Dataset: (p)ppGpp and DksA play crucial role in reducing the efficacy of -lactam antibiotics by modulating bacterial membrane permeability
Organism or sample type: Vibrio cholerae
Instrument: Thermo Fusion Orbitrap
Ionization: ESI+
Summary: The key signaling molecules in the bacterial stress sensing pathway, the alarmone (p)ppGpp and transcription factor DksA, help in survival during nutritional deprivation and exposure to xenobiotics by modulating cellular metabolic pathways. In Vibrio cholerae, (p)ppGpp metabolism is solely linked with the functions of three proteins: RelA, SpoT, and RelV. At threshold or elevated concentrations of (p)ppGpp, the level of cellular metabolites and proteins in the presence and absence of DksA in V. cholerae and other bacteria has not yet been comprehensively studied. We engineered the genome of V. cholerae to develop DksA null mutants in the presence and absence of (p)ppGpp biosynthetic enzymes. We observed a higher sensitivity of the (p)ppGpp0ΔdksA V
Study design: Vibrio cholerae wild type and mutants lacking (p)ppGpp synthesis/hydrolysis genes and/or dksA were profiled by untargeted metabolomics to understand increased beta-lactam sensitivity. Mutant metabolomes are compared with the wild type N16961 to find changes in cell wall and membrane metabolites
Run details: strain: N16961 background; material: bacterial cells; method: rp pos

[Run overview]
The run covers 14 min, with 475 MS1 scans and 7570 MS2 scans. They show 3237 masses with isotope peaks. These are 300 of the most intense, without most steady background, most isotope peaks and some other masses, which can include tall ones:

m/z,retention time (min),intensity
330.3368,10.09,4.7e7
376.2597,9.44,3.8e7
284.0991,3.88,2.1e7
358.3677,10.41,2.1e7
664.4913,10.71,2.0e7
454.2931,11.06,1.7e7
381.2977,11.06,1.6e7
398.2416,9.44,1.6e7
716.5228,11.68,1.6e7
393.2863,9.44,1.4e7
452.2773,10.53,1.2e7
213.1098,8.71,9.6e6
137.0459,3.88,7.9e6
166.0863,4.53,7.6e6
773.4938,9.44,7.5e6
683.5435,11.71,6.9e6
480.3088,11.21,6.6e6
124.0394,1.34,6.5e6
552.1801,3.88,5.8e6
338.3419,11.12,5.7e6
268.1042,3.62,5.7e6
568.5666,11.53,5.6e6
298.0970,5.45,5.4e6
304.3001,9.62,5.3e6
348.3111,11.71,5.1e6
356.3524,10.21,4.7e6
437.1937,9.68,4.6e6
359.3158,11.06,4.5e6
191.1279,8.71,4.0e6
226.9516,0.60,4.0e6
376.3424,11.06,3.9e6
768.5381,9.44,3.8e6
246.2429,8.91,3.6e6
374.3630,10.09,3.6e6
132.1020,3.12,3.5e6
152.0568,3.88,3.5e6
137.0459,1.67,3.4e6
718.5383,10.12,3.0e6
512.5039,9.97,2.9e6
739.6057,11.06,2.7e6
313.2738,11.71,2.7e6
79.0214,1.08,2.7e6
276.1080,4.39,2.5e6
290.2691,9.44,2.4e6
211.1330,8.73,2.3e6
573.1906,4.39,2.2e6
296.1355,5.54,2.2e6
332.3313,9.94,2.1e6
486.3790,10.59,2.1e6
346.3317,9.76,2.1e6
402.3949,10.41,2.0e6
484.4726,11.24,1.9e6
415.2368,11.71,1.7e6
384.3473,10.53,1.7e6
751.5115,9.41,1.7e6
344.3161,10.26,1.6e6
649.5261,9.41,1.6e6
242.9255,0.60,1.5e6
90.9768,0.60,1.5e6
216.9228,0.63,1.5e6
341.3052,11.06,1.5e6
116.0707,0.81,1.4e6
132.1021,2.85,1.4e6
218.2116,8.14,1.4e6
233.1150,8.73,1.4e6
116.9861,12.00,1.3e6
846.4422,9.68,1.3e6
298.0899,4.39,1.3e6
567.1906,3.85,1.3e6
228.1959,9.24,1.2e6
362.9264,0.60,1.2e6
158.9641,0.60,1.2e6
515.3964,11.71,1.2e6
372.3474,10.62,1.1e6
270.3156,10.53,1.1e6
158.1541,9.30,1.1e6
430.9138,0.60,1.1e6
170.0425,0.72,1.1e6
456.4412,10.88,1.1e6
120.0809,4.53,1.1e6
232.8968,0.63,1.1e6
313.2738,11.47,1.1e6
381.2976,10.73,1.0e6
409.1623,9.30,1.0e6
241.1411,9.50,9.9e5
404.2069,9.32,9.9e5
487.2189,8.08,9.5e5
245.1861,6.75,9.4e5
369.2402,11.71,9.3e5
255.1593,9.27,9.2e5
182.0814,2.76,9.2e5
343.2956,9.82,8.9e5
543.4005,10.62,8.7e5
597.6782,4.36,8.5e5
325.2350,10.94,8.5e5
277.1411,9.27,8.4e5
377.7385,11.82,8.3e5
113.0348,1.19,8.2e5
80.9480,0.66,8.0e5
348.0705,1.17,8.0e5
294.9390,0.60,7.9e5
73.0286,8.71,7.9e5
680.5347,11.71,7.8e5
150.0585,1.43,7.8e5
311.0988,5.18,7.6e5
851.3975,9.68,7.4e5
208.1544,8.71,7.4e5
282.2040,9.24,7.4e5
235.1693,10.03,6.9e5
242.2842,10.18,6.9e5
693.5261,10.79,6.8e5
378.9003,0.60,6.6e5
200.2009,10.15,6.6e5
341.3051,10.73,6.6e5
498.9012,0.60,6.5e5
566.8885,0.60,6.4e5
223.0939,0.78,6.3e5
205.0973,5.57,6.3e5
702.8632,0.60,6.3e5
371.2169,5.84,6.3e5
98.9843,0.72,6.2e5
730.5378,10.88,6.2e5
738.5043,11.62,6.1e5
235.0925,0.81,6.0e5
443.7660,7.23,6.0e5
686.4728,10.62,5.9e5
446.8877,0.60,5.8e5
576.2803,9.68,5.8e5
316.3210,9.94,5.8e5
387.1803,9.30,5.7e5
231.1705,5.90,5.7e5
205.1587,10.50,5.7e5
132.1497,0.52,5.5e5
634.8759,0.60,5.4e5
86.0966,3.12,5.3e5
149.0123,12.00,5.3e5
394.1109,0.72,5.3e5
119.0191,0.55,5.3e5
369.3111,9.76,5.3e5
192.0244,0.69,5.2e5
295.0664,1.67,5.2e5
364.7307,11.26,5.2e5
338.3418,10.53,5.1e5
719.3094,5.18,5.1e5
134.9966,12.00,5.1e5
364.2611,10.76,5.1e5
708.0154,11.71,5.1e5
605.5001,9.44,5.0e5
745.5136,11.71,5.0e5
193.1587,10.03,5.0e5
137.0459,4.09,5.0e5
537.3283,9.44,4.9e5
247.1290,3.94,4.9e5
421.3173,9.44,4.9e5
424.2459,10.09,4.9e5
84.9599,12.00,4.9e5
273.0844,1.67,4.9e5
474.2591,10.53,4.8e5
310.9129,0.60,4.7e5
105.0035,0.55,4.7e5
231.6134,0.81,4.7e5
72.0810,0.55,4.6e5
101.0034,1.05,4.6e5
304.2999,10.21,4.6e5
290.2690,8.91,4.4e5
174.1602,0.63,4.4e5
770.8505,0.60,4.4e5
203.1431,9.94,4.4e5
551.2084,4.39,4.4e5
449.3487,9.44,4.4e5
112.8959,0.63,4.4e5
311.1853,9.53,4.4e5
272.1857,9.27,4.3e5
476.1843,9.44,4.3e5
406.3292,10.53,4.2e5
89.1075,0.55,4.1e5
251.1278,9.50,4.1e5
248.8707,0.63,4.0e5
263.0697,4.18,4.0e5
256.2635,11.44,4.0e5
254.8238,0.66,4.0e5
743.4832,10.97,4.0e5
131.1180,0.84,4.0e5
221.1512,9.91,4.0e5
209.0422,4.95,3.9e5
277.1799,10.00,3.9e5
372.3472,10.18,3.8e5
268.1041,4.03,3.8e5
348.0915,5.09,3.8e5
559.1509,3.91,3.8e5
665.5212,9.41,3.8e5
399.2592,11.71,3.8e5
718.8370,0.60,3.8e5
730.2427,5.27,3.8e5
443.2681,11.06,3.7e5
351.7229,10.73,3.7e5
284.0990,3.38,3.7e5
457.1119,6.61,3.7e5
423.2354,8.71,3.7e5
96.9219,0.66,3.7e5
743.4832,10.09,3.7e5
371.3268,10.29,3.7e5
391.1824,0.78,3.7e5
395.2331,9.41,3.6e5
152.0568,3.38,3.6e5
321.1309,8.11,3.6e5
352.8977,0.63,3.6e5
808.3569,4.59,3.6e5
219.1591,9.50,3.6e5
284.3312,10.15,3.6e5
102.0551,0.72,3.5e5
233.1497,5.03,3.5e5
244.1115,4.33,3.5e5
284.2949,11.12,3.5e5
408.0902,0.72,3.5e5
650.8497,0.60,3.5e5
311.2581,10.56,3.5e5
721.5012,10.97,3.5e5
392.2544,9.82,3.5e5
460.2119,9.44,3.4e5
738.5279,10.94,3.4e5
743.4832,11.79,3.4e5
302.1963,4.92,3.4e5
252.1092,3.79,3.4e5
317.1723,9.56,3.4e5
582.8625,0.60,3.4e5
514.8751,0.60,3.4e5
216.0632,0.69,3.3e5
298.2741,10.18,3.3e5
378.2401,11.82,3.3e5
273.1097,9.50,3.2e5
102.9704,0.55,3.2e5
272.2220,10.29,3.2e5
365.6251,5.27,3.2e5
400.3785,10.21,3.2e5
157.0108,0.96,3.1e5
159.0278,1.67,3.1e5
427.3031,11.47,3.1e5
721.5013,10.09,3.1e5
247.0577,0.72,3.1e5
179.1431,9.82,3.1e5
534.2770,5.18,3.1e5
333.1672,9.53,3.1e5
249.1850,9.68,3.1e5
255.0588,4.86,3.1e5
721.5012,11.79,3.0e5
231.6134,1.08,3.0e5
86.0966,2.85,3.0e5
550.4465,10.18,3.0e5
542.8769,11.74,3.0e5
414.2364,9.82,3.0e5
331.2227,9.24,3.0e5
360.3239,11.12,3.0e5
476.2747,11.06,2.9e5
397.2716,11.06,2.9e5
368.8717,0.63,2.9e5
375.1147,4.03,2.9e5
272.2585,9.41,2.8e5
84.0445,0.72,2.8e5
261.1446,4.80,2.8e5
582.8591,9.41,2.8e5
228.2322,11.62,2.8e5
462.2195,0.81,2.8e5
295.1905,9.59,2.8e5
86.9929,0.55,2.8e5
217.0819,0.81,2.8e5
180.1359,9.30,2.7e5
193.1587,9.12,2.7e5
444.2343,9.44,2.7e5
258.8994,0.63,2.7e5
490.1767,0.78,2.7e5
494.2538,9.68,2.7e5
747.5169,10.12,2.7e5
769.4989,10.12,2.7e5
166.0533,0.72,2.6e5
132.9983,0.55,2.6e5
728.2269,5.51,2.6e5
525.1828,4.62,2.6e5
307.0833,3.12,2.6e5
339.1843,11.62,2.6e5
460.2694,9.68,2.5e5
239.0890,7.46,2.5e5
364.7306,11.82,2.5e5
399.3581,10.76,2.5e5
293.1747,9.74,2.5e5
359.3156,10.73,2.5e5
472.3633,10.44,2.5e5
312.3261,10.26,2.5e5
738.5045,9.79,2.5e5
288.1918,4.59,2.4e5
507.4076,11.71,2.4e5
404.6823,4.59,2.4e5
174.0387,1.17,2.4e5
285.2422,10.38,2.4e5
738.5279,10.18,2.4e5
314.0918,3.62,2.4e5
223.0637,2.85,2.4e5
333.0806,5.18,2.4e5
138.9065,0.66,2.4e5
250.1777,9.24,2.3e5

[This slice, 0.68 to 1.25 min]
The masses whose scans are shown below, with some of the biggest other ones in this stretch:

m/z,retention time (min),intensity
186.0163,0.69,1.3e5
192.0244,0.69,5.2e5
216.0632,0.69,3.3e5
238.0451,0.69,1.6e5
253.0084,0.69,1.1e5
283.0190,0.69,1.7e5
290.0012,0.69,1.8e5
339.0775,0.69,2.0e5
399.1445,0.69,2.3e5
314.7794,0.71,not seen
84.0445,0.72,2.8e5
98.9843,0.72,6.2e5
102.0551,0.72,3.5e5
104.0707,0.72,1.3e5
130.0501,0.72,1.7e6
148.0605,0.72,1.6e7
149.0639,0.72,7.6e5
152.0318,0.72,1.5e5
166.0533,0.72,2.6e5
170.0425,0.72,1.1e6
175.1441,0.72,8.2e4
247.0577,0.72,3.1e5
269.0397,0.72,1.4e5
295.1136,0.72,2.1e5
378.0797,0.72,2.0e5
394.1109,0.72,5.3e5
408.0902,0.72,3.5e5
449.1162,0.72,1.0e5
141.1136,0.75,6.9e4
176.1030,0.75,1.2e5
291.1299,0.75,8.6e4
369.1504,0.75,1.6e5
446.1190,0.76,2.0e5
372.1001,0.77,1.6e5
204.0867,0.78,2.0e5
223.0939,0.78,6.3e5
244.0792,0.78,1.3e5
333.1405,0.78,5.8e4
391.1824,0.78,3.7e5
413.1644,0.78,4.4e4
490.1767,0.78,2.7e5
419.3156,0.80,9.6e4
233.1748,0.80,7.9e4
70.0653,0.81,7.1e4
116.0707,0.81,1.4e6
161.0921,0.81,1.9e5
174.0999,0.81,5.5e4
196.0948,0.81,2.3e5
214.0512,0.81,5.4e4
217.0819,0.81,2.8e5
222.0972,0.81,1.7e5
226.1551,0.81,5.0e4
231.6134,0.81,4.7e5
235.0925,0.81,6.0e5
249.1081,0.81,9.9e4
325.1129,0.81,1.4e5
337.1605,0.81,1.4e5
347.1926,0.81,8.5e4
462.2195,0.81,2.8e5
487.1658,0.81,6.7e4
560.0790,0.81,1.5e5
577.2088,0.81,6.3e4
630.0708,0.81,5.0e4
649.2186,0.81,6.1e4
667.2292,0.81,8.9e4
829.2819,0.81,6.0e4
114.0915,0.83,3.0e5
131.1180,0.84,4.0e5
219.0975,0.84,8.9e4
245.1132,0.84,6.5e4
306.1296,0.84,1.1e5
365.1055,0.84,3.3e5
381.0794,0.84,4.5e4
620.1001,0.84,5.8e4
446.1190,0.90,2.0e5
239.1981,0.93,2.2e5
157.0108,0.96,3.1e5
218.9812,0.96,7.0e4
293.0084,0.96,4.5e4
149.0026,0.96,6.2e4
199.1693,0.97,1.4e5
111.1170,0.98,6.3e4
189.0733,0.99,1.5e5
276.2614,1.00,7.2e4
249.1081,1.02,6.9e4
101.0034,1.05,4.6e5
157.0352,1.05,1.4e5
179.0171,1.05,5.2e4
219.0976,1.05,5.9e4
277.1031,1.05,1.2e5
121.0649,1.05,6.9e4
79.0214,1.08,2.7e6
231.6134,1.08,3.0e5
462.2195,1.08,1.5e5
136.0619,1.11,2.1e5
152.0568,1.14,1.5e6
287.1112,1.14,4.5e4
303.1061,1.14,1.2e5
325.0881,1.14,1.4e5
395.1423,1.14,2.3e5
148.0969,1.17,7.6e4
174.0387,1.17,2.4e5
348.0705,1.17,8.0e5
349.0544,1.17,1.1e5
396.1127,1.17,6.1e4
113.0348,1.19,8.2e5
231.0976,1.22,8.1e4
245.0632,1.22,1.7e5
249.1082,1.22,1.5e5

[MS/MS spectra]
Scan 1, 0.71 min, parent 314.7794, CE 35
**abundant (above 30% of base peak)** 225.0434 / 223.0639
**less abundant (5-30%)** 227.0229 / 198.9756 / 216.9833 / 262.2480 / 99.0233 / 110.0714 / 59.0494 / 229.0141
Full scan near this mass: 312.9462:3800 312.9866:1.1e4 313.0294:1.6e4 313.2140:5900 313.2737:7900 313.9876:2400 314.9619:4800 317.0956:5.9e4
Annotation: Likely siloxane background ion. This scan alone may not settle the call.

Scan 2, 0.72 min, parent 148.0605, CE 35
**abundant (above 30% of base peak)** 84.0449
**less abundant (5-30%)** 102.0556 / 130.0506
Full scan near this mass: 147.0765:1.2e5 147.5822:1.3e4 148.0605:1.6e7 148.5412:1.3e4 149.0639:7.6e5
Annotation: C5H9NO4, seen as [M+H]+; assigned to glutamic acid, NC(CCC(=O)O)C(=O)O. Likely class: Carboxylic acids and derivatives.
Ranked candidates for C5H9NO4 [M+H]+: glutamic acid, NC(CCC(=O)O)C(=O)O 0.94; something else 0.06
Peaks: 84.0449 C4H6NO+ (CH2O2 + H2O lost); 102.0556 C4H8NO2+ (CH2O2 lost); 130.0506 C5H8NO3+ (H2O lost)

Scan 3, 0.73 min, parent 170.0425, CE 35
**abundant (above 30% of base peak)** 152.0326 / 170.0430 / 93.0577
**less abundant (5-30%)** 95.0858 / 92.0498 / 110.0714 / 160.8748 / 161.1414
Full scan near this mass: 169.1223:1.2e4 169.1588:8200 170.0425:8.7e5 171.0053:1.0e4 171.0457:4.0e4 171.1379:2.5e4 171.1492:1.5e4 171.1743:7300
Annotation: Appears at about the same time as scan 2, and together they fit one molecule, C5H9NO4, as [M+H]+ there and [M+Na]+ here. [M+Na]+ of C5H9NO4, probably glutamic acid, NC(CCC(=O)O)C(=O)O. Likely class: Carboxylic acids and derivatives.
Ranked candidates for C5H9NO4 [M+Na]+: glutamic acid, NC(CCC(=O)O)C(=O)O 0.85; something else 0.15
Peaks: 152.0326 C5H7NNaO3+ (H2O lost); 170.0430 C5H9NNaO4+ (precursor)

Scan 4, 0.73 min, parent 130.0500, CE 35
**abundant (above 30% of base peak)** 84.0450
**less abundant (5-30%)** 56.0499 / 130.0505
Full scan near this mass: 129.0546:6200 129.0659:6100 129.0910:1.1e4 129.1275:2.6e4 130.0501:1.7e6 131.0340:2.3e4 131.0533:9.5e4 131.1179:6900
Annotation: Elutes with scan 2, and the two masses fit one molecule, C5H9NO4, as [M+H]+ there and [M+H-H2O]+ here. The ion is then C5H8NO3+.
Ranked candidates for C5H7NO3 [M+H]+: Pyroglutamic acid, O=C1CCC(C(=O)O)N1 0.34; 3-methyl-4-oxoazetidine-2-carboxylic acid, CC1C(=O)NC1C(=O)O 0.06; 4-Oxoproline, O=C1CNC(C(=O)O)C1 0.04; something else 0.56
Peaks: 56.0499 C3H6N+ (C2H2O3 lost); 84.0450 C4H6NO+ (CH2O2 lost); 130.0505 C5H8NO3+ (precursor)

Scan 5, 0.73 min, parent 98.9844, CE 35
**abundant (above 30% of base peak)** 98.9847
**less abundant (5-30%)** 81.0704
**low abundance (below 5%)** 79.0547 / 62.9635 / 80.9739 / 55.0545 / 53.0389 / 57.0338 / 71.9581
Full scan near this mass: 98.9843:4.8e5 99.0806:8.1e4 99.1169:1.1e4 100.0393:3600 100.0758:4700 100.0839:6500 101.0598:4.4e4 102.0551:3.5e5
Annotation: Ion formula probably H4O4P+. May be an in-source fragment.

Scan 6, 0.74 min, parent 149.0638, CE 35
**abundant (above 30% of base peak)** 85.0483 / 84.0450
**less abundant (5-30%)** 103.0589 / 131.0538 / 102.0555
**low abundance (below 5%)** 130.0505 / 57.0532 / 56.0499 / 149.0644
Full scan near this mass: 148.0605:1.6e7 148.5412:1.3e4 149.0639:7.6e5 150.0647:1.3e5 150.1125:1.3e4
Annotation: Ion formula C5H10NO4+; adduct and structure open. What was isolated is the M+1 isotope of that ion.

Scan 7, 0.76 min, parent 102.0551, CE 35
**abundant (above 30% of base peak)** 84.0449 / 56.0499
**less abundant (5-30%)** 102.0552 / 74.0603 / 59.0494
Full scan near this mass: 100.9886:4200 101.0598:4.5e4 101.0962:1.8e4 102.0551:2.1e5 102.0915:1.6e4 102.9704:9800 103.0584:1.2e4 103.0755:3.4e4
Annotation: Appears at about the same time as scan 2, whose fragments include this mass, so it may be a piece broken off in the ion source. Going by this scan only: Ion formula C4H8NO2+; adduct and structure open. May be an in-source fragment.
Peaks: 56.0499 C3H6N+ (CH2O2 lost); 59.0494 C3H7O+ (HNCO lost); 74.0603 C3H8NO+ (CO lost); 84.0449 C4H6NO+ (H2O lost); 102.0552 C4H8NO2+ (precursor)

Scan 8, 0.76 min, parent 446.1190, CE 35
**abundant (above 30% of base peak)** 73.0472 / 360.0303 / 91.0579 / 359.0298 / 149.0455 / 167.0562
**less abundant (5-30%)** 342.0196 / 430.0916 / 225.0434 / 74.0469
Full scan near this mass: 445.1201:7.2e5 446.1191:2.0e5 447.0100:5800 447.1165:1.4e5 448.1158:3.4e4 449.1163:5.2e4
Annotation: Likely siloxane background ion.

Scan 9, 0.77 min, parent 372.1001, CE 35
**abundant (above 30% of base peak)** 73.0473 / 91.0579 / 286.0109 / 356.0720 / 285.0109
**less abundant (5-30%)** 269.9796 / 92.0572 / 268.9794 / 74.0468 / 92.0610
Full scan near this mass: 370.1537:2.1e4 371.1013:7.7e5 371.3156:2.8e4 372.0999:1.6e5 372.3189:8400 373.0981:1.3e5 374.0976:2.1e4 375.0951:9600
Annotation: Likely metal adduct ion. This scan alone may not settle the call.

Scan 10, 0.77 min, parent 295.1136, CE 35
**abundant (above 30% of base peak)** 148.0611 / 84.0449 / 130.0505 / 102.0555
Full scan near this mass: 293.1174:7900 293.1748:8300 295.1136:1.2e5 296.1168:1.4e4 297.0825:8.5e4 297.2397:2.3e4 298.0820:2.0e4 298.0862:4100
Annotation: Appears at about the same time as scan 2, and together they fit one molecule, C5H9NO4, as [M+H]+ there and [2M+H]+ here. That would make the ion C10H19N2O8+.
Peaks: 84.0449 C4H6NO+; 102.0555 C4H8NO2+; 130.0505 C5H8NO3+; 148.0611 C5H10NO4+

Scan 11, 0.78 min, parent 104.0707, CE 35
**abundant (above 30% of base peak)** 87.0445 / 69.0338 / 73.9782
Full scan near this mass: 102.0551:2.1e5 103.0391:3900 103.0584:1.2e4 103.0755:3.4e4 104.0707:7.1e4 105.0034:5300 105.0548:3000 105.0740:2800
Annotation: Ion formula C4H10NO2+; adduct and structure open.
Peaks: 69.0338 C4H5O+ (H2O + NH3 lost); 87.0445 C4H7O2+ (NH3 lost)

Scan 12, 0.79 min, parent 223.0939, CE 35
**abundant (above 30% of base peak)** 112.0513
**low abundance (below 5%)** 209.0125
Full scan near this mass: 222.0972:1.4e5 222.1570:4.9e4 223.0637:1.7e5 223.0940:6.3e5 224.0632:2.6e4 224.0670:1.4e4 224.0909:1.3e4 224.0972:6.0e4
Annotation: Ion formula C8H11N6O2+; adduct and structure open. Likely class: Diazines.
Peaks: 112.0513 C4H6N3O+

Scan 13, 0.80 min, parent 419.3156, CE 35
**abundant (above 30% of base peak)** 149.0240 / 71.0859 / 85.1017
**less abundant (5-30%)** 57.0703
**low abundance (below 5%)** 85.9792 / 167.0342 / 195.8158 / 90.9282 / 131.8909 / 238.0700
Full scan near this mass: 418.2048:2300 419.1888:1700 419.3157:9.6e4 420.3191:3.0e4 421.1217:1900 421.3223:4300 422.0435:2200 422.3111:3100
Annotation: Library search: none. Ranked ion formulas (unconfirmed): C26H43O4+, score 0.90. The first would be C26H42O4 as [M+H]+. Under C26H43O4+: assigned product ions: 167.0342 C8H7O4+, 149.0240 C8H5O3+, 85.1017 C6H13+, 71.0859 C5H11+, 57.0703 C4H9+.

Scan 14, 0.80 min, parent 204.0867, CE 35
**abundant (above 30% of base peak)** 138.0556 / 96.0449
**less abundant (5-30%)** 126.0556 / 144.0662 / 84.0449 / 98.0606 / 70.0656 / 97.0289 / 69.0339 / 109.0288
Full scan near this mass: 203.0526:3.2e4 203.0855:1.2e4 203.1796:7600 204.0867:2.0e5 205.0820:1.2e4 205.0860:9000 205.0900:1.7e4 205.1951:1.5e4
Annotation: Ion formula C8H14NO5+; adduct and structure open. Likely class: Organooxygen compounds.
Peaks: 69.0339 C4H5O+; 70.0656 C4H8N+; 84.0449 C4H6NO+; 96.0449 C5H6NO+; 97.0289 C5H5O2+; 98.0606 C5H8NO+; 109.0288 C6H5O2+; 126.0556 C6H8NO2+ (C2H6O3 lost); 138.0556 C7H8NO2+; 144.0662 C6H10NO3+ (C2H4O2 lost)

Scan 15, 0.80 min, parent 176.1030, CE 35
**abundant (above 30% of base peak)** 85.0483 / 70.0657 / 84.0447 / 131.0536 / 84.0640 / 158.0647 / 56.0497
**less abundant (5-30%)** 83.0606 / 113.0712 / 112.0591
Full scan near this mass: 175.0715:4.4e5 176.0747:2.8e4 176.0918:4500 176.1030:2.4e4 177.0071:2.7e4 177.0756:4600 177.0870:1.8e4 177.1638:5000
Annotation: Likely formula C6H13N3O3 ([M+H]+, ion C6H14N3O3+). The spectrum may be mixed.

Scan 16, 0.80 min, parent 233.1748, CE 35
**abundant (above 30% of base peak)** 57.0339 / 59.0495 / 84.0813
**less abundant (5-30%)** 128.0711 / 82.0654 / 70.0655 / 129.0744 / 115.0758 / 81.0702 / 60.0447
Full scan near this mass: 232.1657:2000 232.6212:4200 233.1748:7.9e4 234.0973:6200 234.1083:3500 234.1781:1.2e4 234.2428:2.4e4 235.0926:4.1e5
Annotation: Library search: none. No confident formula. Fragments with one fitting formula: 115.0758 C6H11O2+, 84.0813 C5H10N+, 82.0654 C5H8N+, 70.0655 C4H8N+, 59.0495 C3H7O+, 57.0339 C3H5O+. Often a marker: 84.0813 (lysine or pipecolate immonium); isomers are possible.

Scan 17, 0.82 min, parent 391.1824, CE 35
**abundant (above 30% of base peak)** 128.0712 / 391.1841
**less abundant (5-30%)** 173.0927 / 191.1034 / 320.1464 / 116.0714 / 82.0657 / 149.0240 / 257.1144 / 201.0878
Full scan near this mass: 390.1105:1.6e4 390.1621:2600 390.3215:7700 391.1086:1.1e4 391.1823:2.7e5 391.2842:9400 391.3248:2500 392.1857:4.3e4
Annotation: Likely formula C15H26N4O8 ([M+H]+, ion C15H27N4O8+). Likely class: Carboxylic acids and derivatives.
Ranked candidates for C15H26N4O8 [M+H]+: alanyl-gamma-glutamyl-meso-diaminopimelic acid, CC(N)C(=O)NC(CCC(=O)NC(CCCC(N)C(=O)O)C(=O)O)C(=O)O 0.48; CC(NC(=O)C(CCCC(N)C(=O)O)NC(=O)CCC(N)C(=O)O)C(=O)O 0.07; something else 0.45
Peaks: 82.0657 C5H8N+; 116.0714 C5H10NO2+; 128.0712 C6H10NO2+; 149.0240 C8H5O3+; 173.0927 C7H13N2O3+; 191.1034 C7H15N2O4+; 201.0878 C8H13N2O4+; 257.1144 C11H17N2O5+; 320.1464 C12H22N3O7+ (C3H5NO lost); 391.1841 C15H27N4O8+ (precursor)

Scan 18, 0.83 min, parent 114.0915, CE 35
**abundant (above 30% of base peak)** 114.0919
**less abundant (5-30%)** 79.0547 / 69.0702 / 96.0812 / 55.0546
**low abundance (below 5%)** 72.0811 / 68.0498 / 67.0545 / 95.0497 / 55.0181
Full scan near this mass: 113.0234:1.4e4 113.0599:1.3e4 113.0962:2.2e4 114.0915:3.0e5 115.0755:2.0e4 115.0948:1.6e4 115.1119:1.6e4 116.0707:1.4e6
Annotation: Ion formula C6H12NO+; adduct and structure open.
Peaks: 55.0181 C3H3O+ (C3H9N lost); 55.0546 C4H7+ (C2H5NO lost); 67.0545 C5H7+ (CH5NO lost); 68.0498 C4H6N+ (C2H6O lost); 69.0702 C5H9+ (CH3NO lost); 72.0811 C4H10N+ (C2H2O lost); 79.0547 C6H7+ (H2O + NH3 lost); 96.0812 C6H10N+ (H2O lost); 114.0919 C6H12NO+ (precursor)

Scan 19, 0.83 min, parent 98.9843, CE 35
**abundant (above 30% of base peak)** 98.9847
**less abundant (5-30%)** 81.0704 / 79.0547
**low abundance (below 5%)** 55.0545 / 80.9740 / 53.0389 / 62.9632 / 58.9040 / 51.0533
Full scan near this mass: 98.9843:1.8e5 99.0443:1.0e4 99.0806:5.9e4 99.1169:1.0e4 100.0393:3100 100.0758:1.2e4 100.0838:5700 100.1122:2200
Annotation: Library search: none. No confident formula. Losses from the precursor: H2O to 80.9740.

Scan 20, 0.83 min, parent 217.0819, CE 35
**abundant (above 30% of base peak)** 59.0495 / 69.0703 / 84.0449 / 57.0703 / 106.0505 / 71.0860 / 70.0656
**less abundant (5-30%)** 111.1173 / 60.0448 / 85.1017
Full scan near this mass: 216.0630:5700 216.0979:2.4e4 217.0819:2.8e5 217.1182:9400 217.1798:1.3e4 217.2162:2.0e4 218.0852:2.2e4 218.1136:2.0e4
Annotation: Ion formula C8H13N2O5+; adduct and structure open.
Peaks: 57.0703 C4H9+; 59.0495 C3H7O+; 60.0448 C2H6NO+; 69.0703 C5H9+; 70.0656 C4H8N+; 71.0860 C5H11+; 84.0449 C4H6NO+; 85.1017 C6H13+; 106.0505 C3H8NO3+

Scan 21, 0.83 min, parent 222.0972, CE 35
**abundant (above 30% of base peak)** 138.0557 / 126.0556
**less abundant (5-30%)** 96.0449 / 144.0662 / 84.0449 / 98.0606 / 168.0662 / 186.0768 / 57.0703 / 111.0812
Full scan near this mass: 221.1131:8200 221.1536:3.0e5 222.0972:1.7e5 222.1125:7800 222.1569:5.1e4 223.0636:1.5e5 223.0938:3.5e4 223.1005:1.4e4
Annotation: Likely N-acetylglucosamine, CC(=O)NC1C(O)OC(CO)C(O)C1O or a close isomer (C8H15NO6, [M+H]+). Likely class: Organooxygen compounds.
Peaks: 57.0703 C4H9+; 84.0449 C4H6NO+; 96.0449 C5H6NO+; 98.0606 C5H8NO+; 111.0812 C7H11O+; 126.0556 C6H8NO2+; 138.0557 C7H8NO2+; 144.0662 C6H10NO3+ (C2H6O3 lost); 168.0662 C8H10NO3+ (3 H2O lost); 186.0768 C8H12NO4+ (2 H2O lost)

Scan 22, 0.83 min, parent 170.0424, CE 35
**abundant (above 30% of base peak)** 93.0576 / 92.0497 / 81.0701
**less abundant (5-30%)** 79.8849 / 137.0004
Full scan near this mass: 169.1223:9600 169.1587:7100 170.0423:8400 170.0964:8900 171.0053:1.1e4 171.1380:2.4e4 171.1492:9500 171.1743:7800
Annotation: Comes out with scan 2, and the two masses fit one molecule, C5H9NO4, as [M+H]+ there and [M+Na]+ here. So this ion is probably C5H9NNaO4+.

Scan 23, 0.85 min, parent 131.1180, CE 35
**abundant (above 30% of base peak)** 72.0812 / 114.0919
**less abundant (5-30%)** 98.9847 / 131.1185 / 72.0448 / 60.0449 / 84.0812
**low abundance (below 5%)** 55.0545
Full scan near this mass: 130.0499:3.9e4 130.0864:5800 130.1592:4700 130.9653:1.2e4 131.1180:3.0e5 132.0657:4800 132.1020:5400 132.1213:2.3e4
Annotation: Level 2: N-acetylputrescine | C6H14N2O | [M+H]+ | C(CCN)CNC(C)=O. Class: Organic acids and derivatives / Carboximidic acids and derivatives.
Peaks: 55.0545 C4H7+ (C2H8N2O lost); 60.0449 C2H6NO+ (C4H9N lost); 72.0448 C3H6NO+ (C3H9N lost); 72.0812 C4H10N+ (piece *CCCCN); 114.0919 C6H12NO+ (NH3 lost); 131.1185 C6H15N2O+ (precursor)

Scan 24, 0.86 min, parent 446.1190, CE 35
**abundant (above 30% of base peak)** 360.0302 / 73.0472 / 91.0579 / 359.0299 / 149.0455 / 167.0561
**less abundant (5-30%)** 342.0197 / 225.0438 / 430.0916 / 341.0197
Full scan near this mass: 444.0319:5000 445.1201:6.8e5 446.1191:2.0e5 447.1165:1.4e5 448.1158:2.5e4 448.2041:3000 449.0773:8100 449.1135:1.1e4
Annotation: Likely siloxane background ion.

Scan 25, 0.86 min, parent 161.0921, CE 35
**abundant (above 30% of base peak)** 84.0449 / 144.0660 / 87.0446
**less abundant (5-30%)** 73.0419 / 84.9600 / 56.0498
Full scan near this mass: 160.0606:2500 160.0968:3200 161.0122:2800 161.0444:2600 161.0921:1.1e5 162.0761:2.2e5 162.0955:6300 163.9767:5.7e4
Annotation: Ion formula C6H13N2O3+; adduct and structure open.
Peaks: 56.0498 C3H6N+; 84.0449 C4H6NO+ (C2H7NO2 lost); 87.0446 C4H7O2+ (C2H6N2O lost); 144.0660 C6H10NO3+ (NH3 lost)

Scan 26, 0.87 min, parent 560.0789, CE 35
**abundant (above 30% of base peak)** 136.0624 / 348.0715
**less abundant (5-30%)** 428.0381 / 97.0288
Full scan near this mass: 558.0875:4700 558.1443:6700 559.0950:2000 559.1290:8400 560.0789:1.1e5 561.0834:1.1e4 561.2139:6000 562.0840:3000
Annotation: Adenosine 5'-diphosphoribose, Nc1ncnc2c1ncn2C1OC(COP(=O)(O)OP(=O)(O)OCC(O)C(O)C(O)C=O)C(O)C1O or a close isomer (C15H23N5O14P2, [M+H]+). Likely class: Purine nucleotides.
Ranked candidates for C15H23N5O14P2 [M+H]+: Adenosine 5'-diphosphoribose, Nc1ncnc2c1ncn2C1OC(COP(=O)(O)OP(=O)(O)OCC2OC(O)C(O)C2O)C(O)C1O 0.13; something else 0.87
Peaks: 97.0288 C5H5O2+; 136.0624 C5H6N5+

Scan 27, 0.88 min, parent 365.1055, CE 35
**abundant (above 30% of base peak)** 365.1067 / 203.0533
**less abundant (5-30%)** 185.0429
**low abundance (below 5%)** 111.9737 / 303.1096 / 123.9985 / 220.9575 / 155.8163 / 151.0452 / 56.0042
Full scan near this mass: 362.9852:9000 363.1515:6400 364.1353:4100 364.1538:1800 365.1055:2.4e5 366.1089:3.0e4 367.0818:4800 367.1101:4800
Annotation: Likely formula C12H22O11 ([M+Na]+, ion C12H22NaO11+).
Peaks: 185.0429 C6H10NaO5+; 203.0533 C6H12NaO6+; 365.1067 C12H22NaO11+ (precursor)

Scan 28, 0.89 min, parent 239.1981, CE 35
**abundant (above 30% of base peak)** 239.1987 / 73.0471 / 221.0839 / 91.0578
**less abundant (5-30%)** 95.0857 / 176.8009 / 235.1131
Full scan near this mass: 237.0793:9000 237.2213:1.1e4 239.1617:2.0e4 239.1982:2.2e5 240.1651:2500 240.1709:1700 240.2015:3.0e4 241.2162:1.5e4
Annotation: Likely siloxane background ion.

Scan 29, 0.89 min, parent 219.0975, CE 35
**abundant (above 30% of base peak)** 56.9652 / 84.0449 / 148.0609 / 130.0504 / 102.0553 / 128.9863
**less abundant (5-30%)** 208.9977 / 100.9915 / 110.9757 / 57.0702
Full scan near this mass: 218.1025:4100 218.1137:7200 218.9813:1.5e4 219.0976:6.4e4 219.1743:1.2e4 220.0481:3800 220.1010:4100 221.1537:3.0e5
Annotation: Likely formula C8H14N2O5 ([M+H]+, ion C8H15N2O5+). Some main peaks are unassigned, so the spectrum may be mixed.

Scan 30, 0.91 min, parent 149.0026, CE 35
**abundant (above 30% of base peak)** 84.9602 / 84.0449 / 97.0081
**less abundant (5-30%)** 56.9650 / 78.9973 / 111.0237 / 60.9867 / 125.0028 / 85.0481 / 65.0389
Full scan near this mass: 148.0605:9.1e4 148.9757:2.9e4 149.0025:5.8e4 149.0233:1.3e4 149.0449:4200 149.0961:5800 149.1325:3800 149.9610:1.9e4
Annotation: Probably not a sample metabolite as such: calcium adduct ion, CaC5H5N2O+. The spectrum may be mixed.

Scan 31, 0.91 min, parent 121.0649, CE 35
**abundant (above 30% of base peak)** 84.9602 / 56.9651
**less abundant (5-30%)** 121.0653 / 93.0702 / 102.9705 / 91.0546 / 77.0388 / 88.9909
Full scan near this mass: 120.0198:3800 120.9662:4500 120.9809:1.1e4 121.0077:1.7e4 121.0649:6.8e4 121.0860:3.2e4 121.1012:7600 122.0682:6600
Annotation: Ion formula probably C8H9O+. This spectrum alone may not be enough to confirm it. Some main peaks are unassigned, so the spectrum may be mixed. The spectrum may be mixed.

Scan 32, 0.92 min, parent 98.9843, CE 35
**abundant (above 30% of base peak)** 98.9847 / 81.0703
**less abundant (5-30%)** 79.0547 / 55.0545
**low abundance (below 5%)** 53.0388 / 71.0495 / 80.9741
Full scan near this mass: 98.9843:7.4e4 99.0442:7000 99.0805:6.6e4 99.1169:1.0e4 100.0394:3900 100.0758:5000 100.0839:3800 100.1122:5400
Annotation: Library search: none. No confident formula. The spectrum may be mixed.

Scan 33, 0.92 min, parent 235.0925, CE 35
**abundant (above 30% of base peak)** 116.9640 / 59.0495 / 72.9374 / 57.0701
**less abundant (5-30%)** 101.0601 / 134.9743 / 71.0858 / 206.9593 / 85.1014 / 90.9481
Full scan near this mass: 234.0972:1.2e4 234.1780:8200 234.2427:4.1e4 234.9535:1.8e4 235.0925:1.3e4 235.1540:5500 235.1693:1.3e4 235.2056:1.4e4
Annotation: Likely formula C8H14N2O6 ([M+H]+, ion C8H15N2O6+). Likely class: Carboxylic acids and derivatives. This scan alone may not settle the call. The spectrum may be mixed.
Ranked candidates for C8H14N2O6 [M+H]+: H-glu-ser-oh, NC(CCC(=O)O)C(=O)NC(CO)C(=O)O 0.25; NC(CCC(=O)NC(CO)C(=O)O)C(=O)O 0.04; something else 0.71
Peaks: 57.0701 C4H9+; 59.0495 C3H7O+; 71.0858 C5H11+; 85.1014 C6H13+; 101.0601 C5H9O2+

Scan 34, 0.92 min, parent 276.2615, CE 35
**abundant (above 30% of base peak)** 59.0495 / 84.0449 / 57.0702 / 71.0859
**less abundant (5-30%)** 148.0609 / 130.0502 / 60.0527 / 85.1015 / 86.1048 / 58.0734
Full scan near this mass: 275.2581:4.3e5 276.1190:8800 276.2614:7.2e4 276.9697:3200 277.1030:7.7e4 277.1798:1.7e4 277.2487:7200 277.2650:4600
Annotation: Likely formula C16H34O3 ([M+H]+, ion C16H35O3+). What was isolated is the M+1 isotope of that ion.

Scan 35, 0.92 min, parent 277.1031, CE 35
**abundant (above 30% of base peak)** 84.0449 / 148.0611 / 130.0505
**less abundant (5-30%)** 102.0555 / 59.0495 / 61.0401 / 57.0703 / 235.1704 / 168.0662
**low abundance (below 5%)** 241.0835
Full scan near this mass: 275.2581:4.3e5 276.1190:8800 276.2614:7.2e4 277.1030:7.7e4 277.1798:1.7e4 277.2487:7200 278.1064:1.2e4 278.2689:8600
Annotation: [M+H]+ of C10H16N2O7, probably .gamma.-Glutamyl-L-glutamic Acid, NC(CCC(=O)NC(CCC(=O)O)C(=O)O)C(=O)O. Likely class: Carboxylic acids and derivatives.
Ranked candidates for C10H16N2O7 [M+H]+: .gamma.-Glutamyl-L-glutamic Acid, NC(CCC(=O)NC(CCC(=O)O)C(=O)O)C(=O)O 0.80; Glu-glu, NC(CCC(=O)O)C(=O)NC(CCC(=O)O)C(=O)O 0.05; something else 0.15
Peaks: 57.0703 C4H9+; 59.0495 C3H7O+; 84.0449 C4H6NO+; 102.0555 C4H8NO2+ (piece *CCC(N)C(=O)O); 130.0505 C5H8NO3+ (piece *C(=O)CCC(N)C(=O)O); 148.0611 C5H10NO4+ (piece *NC(CCC(=O)O)C(=O)O); 168.0662 C8H10NO3+; 241.0835 C10H13N2O5+ (2 H2O lost)

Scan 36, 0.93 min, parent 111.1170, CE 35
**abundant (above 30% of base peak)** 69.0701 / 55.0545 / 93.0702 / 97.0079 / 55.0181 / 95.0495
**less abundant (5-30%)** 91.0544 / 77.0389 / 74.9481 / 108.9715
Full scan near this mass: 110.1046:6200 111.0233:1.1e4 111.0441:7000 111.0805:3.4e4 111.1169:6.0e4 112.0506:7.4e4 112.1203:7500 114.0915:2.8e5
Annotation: Ion formula C8H15+; adduct and structure open. This scan alone may not settle the call.

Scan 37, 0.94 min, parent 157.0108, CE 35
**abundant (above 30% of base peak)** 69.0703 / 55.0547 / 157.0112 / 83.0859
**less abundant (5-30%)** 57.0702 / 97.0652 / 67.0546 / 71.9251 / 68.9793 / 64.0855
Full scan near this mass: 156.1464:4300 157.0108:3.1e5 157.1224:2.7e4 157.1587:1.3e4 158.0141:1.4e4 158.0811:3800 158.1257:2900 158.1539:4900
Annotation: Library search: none. No confident formula.

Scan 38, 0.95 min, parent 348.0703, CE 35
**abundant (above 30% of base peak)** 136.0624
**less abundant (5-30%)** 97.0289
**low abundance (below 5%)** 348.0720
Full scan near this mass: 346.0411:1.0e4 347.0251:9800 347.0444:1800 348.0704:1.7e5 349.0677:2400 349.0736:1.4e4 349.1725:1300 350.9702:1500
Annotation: Likely adenosine 5'-monophosphate, Nc1ncnc2c1ncn2C1OC(COP(=O)(O)O)C(O)C1O or a close isomer (C10H14N5O7P, [M+H]+).
Ranked candidates for C10H14N5O7P [M+H]+: adenosine 5'-monophosphate, Nc1ncnc2c1ncn2C1OC(COP(=O)(O)O)C(O)C1O 0.41; 2'-Adenylic acid, Nc1ncnc2c1ncn2C1OC(CO)C(O)C1OP(=O)(O)O 0.11; 3'-AMP, Nc1ncnc2c1ncn2C1OC(CO)C(OP(=O)(O)O)C1O 0.04; Alpha-adenosine monophosphate, Nc1ncnc2ncn(C3OC(COP(=O)(O)O)C(O)C3O)c12 0.03; something else 0.41
Peaks: 97.0289 C5H5O2+; 136.0624 C5H6N5+; 348.0720 C10H15N5O7P+ (precursor)

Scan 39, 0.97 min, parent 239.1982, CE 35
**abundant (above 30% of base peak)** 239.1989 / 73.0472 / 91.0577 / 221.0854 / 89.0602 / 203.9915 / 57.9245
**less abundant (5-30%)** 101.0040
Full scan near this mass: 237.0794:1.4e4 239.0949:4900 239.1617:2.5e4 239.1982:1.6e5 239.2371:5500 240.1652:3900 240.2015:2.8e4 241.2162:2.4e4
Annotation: Likely siloxane background ion. This scan alone may not settle the call.

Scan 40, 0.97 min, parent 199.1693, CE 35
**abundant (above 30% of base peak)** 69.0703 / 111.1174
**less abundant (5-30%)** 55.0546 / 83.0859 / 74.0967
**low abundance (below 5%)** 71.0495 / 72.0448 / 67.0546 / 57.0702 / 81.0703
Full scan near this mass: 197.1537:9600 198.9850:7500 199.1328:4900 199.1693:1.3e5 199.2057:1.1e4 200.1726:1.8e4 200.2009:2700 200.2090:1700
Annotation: Ion formula C12H23O2+; adduct and structure open.
Peaks: 55.0546 C4H7+; 69.0703 C5H9+; 71.0495 C4H7O+; 83.0859 C6H11+; 111.1174 C8H15+ (C4H8O2 lost)

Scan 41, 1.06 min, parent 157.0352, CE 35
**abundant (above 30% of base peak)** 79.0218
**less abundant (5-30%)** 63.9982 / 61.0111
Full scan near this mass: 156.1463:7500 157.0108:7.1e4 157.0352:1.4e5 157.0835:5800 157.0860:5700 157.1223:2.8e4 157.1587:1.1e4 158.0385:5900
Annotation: Ion formula C4H13O2S2+; adduct and structure open.
Peaks: 61.0111 C2H5S+; 79.0218 C2H7OS+ (C2H6OS lost)

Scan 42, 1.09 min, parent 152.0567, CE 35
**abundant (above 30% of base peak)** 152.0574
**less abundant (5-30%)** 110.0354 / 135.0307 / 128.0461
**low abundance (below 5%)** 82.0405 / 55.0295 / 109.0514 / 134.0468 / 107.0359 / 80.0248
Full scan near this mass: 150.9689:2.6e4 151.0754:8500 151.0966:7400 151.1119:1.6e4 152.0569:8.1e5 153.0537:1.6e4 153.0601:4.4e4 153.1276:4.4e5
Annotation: Level 2: guanine | C5H5N5O | [M+H]+ | Nc1nc2nc[nH]c2c(=O)[nH]1 Regioisomers cannot be ruled out by MS2. (Organoheterocyclic compounds / Imidazopyrimidines).
Peaks: 109.0514 C4H5N4+ (HNCO lost); 110.0354 C4H4N3O+ (CH2N2 lost); 134.0468 C5H4N5+ (H2O lost); 135.0307 C5H3N4O+ (NH3 lost); 152.0574 C5H6N5O+ (precursor)

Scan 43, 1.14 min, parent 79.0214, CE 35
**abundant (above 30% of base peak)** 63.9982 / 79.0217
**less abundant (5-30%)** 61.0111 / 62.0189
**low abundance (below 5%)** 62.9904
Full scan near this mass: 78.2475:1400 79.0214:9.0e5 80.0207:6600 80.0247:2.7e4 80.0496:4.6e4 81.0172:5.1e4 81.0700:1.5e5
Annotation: C2H6OS, seen as [M+H]+; assigned to Dimethyl sulfoxide, C[S+](C)[O-].
Ranked candidates for C2H6OS [M+H]+: Dimethyl sulfoxide, C[S+](C)[O-] 0.90; something else 0.10
Peaks: 61.0111 C2H5S+ (H2O lost); 62.9904 CH3OS+ (CH4 lost); 79.0217 C2H7OS+ (precursor)

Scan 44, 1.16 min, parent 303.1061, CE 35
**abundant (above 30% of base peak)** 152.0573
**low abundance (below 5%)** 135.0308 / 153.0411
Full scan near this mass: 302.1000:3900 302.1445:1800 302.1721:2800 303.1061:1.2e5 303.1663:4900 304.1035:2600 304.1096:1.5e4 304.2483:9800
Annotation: Comes out with scan 42, and the two masses fit one molecule, C5H5N5O, as [M+H]+ there and [2M+H]+ here. So this ion is probably C10H11N10O2+.
Peaks: 135.0308 C5H3N4O+; 152.0573 C5H6N5O+; 153.0411 C5H5N4O2+

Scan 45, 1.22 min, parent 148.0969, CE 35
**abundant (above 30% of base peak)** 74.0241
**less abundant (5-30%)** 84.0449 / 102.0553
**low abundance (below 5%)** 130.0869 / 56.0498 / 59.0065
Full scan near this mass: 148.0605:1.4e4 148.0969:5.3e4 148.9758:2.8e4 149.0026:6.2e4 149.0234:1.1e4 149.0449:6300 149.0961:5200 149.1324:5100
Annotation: Ion formula C6H14NO3+; adduct and structure open. Likely class: Carboxylic acids and derivatives.
Peaks: 56.0498 C3H6N+ (C3H8O3 lost); 74.0241 C2H4NO2+ (C4H10O lost); 84.0449 C4H6NO+; 102.0553 C4H8NO2+ (C2H6O lost); 130.0869 C6H12NO2+ (H2O lost)

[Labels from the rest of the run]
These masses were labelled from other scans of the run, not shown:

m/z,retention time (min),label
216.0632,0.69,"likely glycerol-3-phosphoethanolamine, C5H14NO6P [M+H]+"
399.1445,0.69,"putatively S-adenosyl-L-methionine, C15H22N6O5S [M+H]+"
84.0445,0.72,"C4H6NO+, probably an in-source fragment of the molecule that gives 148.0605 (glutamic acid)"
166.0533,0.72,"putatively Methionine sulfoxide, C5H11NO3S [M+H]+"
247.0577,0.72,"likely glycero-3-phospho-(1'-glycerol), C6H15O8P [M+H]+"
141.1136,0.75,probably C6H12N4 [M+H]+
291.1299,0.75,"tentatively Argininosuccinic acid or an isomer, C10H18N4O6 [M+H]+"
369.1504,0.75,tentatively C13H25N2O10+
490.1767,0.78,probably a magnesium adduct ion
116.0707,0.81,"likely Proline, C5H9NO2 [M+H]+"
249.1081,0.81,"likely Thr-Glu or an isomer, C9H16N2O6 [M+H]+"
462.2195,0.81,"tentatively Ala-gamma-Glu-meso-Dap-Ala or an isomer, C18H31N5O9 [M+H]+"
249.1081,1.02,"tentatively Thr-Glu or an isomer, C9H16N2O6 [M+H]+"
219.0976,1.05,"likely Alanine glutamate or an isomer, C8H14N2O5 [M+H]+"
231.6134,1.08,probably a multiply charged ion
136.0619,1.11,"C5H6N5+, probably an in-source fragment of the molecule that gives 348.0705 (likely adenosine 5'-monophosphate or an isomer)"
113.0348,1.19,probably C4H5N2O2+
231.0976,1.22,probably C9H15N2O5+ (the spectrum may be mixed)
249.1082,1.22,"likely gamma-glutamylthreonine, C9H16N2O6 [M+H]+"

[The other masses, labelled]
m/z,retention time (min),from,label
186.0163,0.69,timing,probably [M+K]+ of the molecule that gives 148.0605 (glutamic acid)
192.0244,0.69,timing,probably [M+2Na-H]+ of the molecule that gives 148.0605 (glutamic acid)
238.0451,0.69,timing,probably [M+Na]+ of the molecule that gives 216.0632 (likely glycerol-3-phosphoethanolamine)
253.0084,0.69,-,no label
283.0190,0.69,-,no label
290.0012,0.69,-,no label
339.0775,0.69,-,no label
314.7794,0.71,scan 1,"probably a siloxane background ion (not in the survey scan, so doubtful)"
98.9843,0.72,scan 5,tentatively H4O4P+
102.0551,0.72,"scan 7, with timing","C4H8NO2+, probably an in-source fragment of the molecule that gives 148.0605 (glutamic acid)"
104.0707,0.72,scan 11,C4H10NO2+
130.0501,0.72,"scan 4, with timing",probably [M+H-H2O]+ of the molecule that gives 148.0605 (glutamic acid)
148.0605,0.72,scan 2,"glutamic acid, C5H9NO4 [M+H]+"
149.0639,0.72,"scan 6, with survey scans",probably an isotope peak of 148.0605
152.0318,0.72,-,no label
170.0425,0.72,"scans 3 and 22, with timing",probably [M+Na]+ of the molecule that gives 148.0605 (glutamic acid)
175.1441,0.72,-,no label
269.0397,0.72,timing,probably [M+Na]+ of the molecule that gives 247.0577 (likely glycero-3-phospho-(1'-glycerol))
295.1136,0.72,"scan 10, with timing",probably [2M+H]+ of the molecule that gives 148.0605 (glutamic acid)
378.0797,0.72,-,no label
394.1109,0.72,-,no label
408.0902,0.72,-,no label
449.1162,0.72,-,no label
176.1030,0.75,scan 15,probably C6H13N3O3 [M+H]+ (the spectrum may be mixed)
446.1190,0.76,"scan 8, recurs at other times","probably a siloxane background ion (perhaps background, or a peak's tail)"
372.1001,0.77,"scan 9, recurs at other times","probably a metal adduct ion (perhaps background, or a peak's tail)"
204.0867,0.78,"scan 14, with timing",probably [M+H-H2O]+ of the molecule that gives 222.0972 (likely N-acetylglucosamine or an isomer)
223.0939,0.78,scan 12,C8H11N6O2+
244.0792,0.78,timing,probably [M+Na]+ of the molecule that gives 222.0972 (likely N-acetylglucosamine or an isomer)
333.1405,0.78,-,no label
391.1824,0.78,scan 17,probably C15H26N4O8 [M+H]+
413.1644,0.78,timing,probably [M+Na]+ of the molecule that gives 391.1824 (C15H26N4O8)
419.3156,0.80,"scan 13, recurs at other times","no label (perhaps background, or a peak's tail)"
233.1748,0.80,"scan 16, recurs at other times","no label (perhaps background, or a peak's tail)"
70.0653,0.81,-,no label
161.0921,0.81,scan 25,C6H13N2O3+
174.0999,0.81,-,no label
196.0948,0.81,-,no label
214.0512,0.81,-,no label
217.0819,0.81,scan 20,C8H13N2O5+
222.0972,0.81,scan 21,"likely N-acetylglucosamine or an isomer, C8H15NO6 [M+H]+"
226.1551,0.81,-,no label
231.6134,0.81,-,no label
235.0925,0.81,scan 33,probably C8H14N2O6 [M+H]+ (the spectrum may be mixed)
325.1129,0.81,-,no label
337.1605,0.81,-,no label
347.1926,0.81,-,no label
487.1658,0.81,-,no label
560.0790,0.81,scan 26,"Adenosine 5'-diphosphoribose or an isomer, C15H23N5O14P2 [M+H]+"
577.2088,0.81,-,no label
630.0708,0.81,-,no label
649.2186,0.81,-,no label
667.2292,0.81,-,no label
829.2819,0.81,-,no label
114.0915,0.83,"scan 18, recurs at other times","C6H12NO+ (perhaps background, or a peak's tail)"
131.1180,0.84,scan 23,"putatively N-acetylputrescine, C6H14N2O [M+H]+"
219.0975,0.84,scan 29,probably C8H14N2O5 [M+H]+ (the spectrum may be mixed)
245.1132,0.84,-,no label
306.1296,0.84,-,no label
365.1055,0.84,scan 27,probably C12H22O11 [M+Na]+
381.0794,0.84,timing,probably [M+K]+ of the molecule that gives 365.1055 (C12H22O11)
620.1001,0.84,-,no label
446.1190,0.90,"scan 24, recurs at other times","probably a siloxane background ion (perhaps background, or a peak's tail)"
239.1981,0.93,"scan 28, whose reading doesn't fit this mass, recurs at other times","no label (perhaps background, or a peak's tail)"
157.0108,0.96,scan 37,no label
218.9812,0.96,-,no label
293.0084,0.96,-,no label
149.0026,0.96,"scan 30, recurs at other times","probably a calcium adduct ion (perhaps background, or a peak's tail)"
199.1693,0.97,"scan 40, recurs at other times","C12H23O2+ (perhaps background, or a peak's tail)"
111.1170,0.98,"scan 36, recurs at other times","probably C8H15+ (perhaps background, or a peak's tail)"
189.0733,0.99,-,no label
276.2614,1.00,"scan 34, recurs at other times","perhaps an isotope peak of C16H35O3+ (perhaps background, or a peak's tail)"
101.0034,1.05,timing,"probably [M+Na]+ of the molecule that gives 79.0214 (Dimethyl sulfoxide), usually a lab contaminant"
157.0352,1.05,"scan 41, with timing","probably [2M+H]+ of the molecule that gives 79.0214 (Dimethyl sulfoxide), usually a lab contaminant"
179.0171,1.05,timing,"probably [2M+Na]+ of the molecule that gives 79.0214 (Dimethyl sulfoxide), usually a lab contaminant"
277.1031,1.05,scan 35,"likely .gamma.-Glutamyl-L-glutamic Acid, C10H16N2O7 [M+H]+"
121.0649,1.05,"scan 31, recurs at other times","tentatively C8H9O+ (the spectrum may be mixed) (perhaps background, or a peak's tail)"
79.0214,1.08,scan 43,"Dimethyl sulfoxide, C2H6OS [M+H]+, usually a lab contaminant"
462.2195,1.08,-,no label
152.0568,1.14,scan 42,"putatively guanine, C5H5N5O [M+H]+"
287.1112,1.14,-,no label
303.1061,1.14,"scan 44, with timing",probably [2M+H]+ of the molecule that gives 152.0568 (putatively guanine)
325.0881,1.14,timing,probably [2M+Na]+ of the molecule that gives 152.0568 (putatively guanine)
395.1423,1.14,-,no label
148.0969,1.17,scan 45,C6H14NO3+
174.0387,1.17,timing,probably [M+Na]+ of the molecule that gives 152.0568 (putatively guanine)
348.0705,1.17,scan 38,"likely adenosine 5'-monophosphate or an isomer, C10H14N5O7P [M+H]+"
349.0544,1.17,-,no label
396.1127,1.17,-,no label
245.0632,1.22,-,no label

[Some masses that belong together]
- At 0.69 min, 2 masses probably come from one molecule, likely glycerol-3-phosphoethanolamine (C5H14NO6P): 216.0632 [M+H]+ and 238.0451 [M+Na]+.
- At 0.72 min, 8 masses probably come from one molecule, glutamic acid (C5H9NO4): 148.0605 [M+H]+, 170.0425 [M+Na]+, 186.0163 [M+K]+, 130.0501 [M+H-H2O]+, 192.0244 [M+2Na-H]+, 295.1136 [2M+H]+, 84.0445 fragment and 102.0551 fragment.
- At 0.72 min, 2 masses probably come from one molecule, likely glycero-3-phospho-(1'-glycerol) (C6H15O8P): 247.0577 [M+H]+ and 269.0397 [M+Na]+.
- At 0.78 min, 2 masses probably come from one molecule, C15H26N4O8: 391.1824 [M+H]+ and 413.1644 [M+Na]+.
- At 0.81 min, 3 masses probably come from one molecule, likely N-acetylglucosamine or an isomer (C8H15NO6): 222.0972 [M+H]+, 244.0792 [M+Na]+ and 204.0867 [M+H-H2O]+.
- At 0.84 min, 2 masses probably come from one molecule, C12H22O11: 365.1055 [M+Na]+ and 381.0794 [M+K]+.
- At 1.08 min, 4 masses probably come from one molecule, Dimethyl sulfoxide (C2H6OS), usually a lab contaminant: 79.0214 [M+H]+, 101.0034 [M+Na]+, 157.0352 [2M+H]+ and 179.0171 [2M+Na]+.
- At 1.14 min, 4 masses probably come from one molecule, putatively guanine (C5H5N5O): 152.0568 [M+H]+, 174.0387 [M+Na]+, 303.1061 [2M+H]+ and 325.0881 [2M+Na]+.
- At 1.17 min, 2 masses probably come from one molecule, likely adenosine 5'-monophosphate or an isomer (C10H14N5O7P): 348.0705 [M+H]+ and 136.0619 fragment.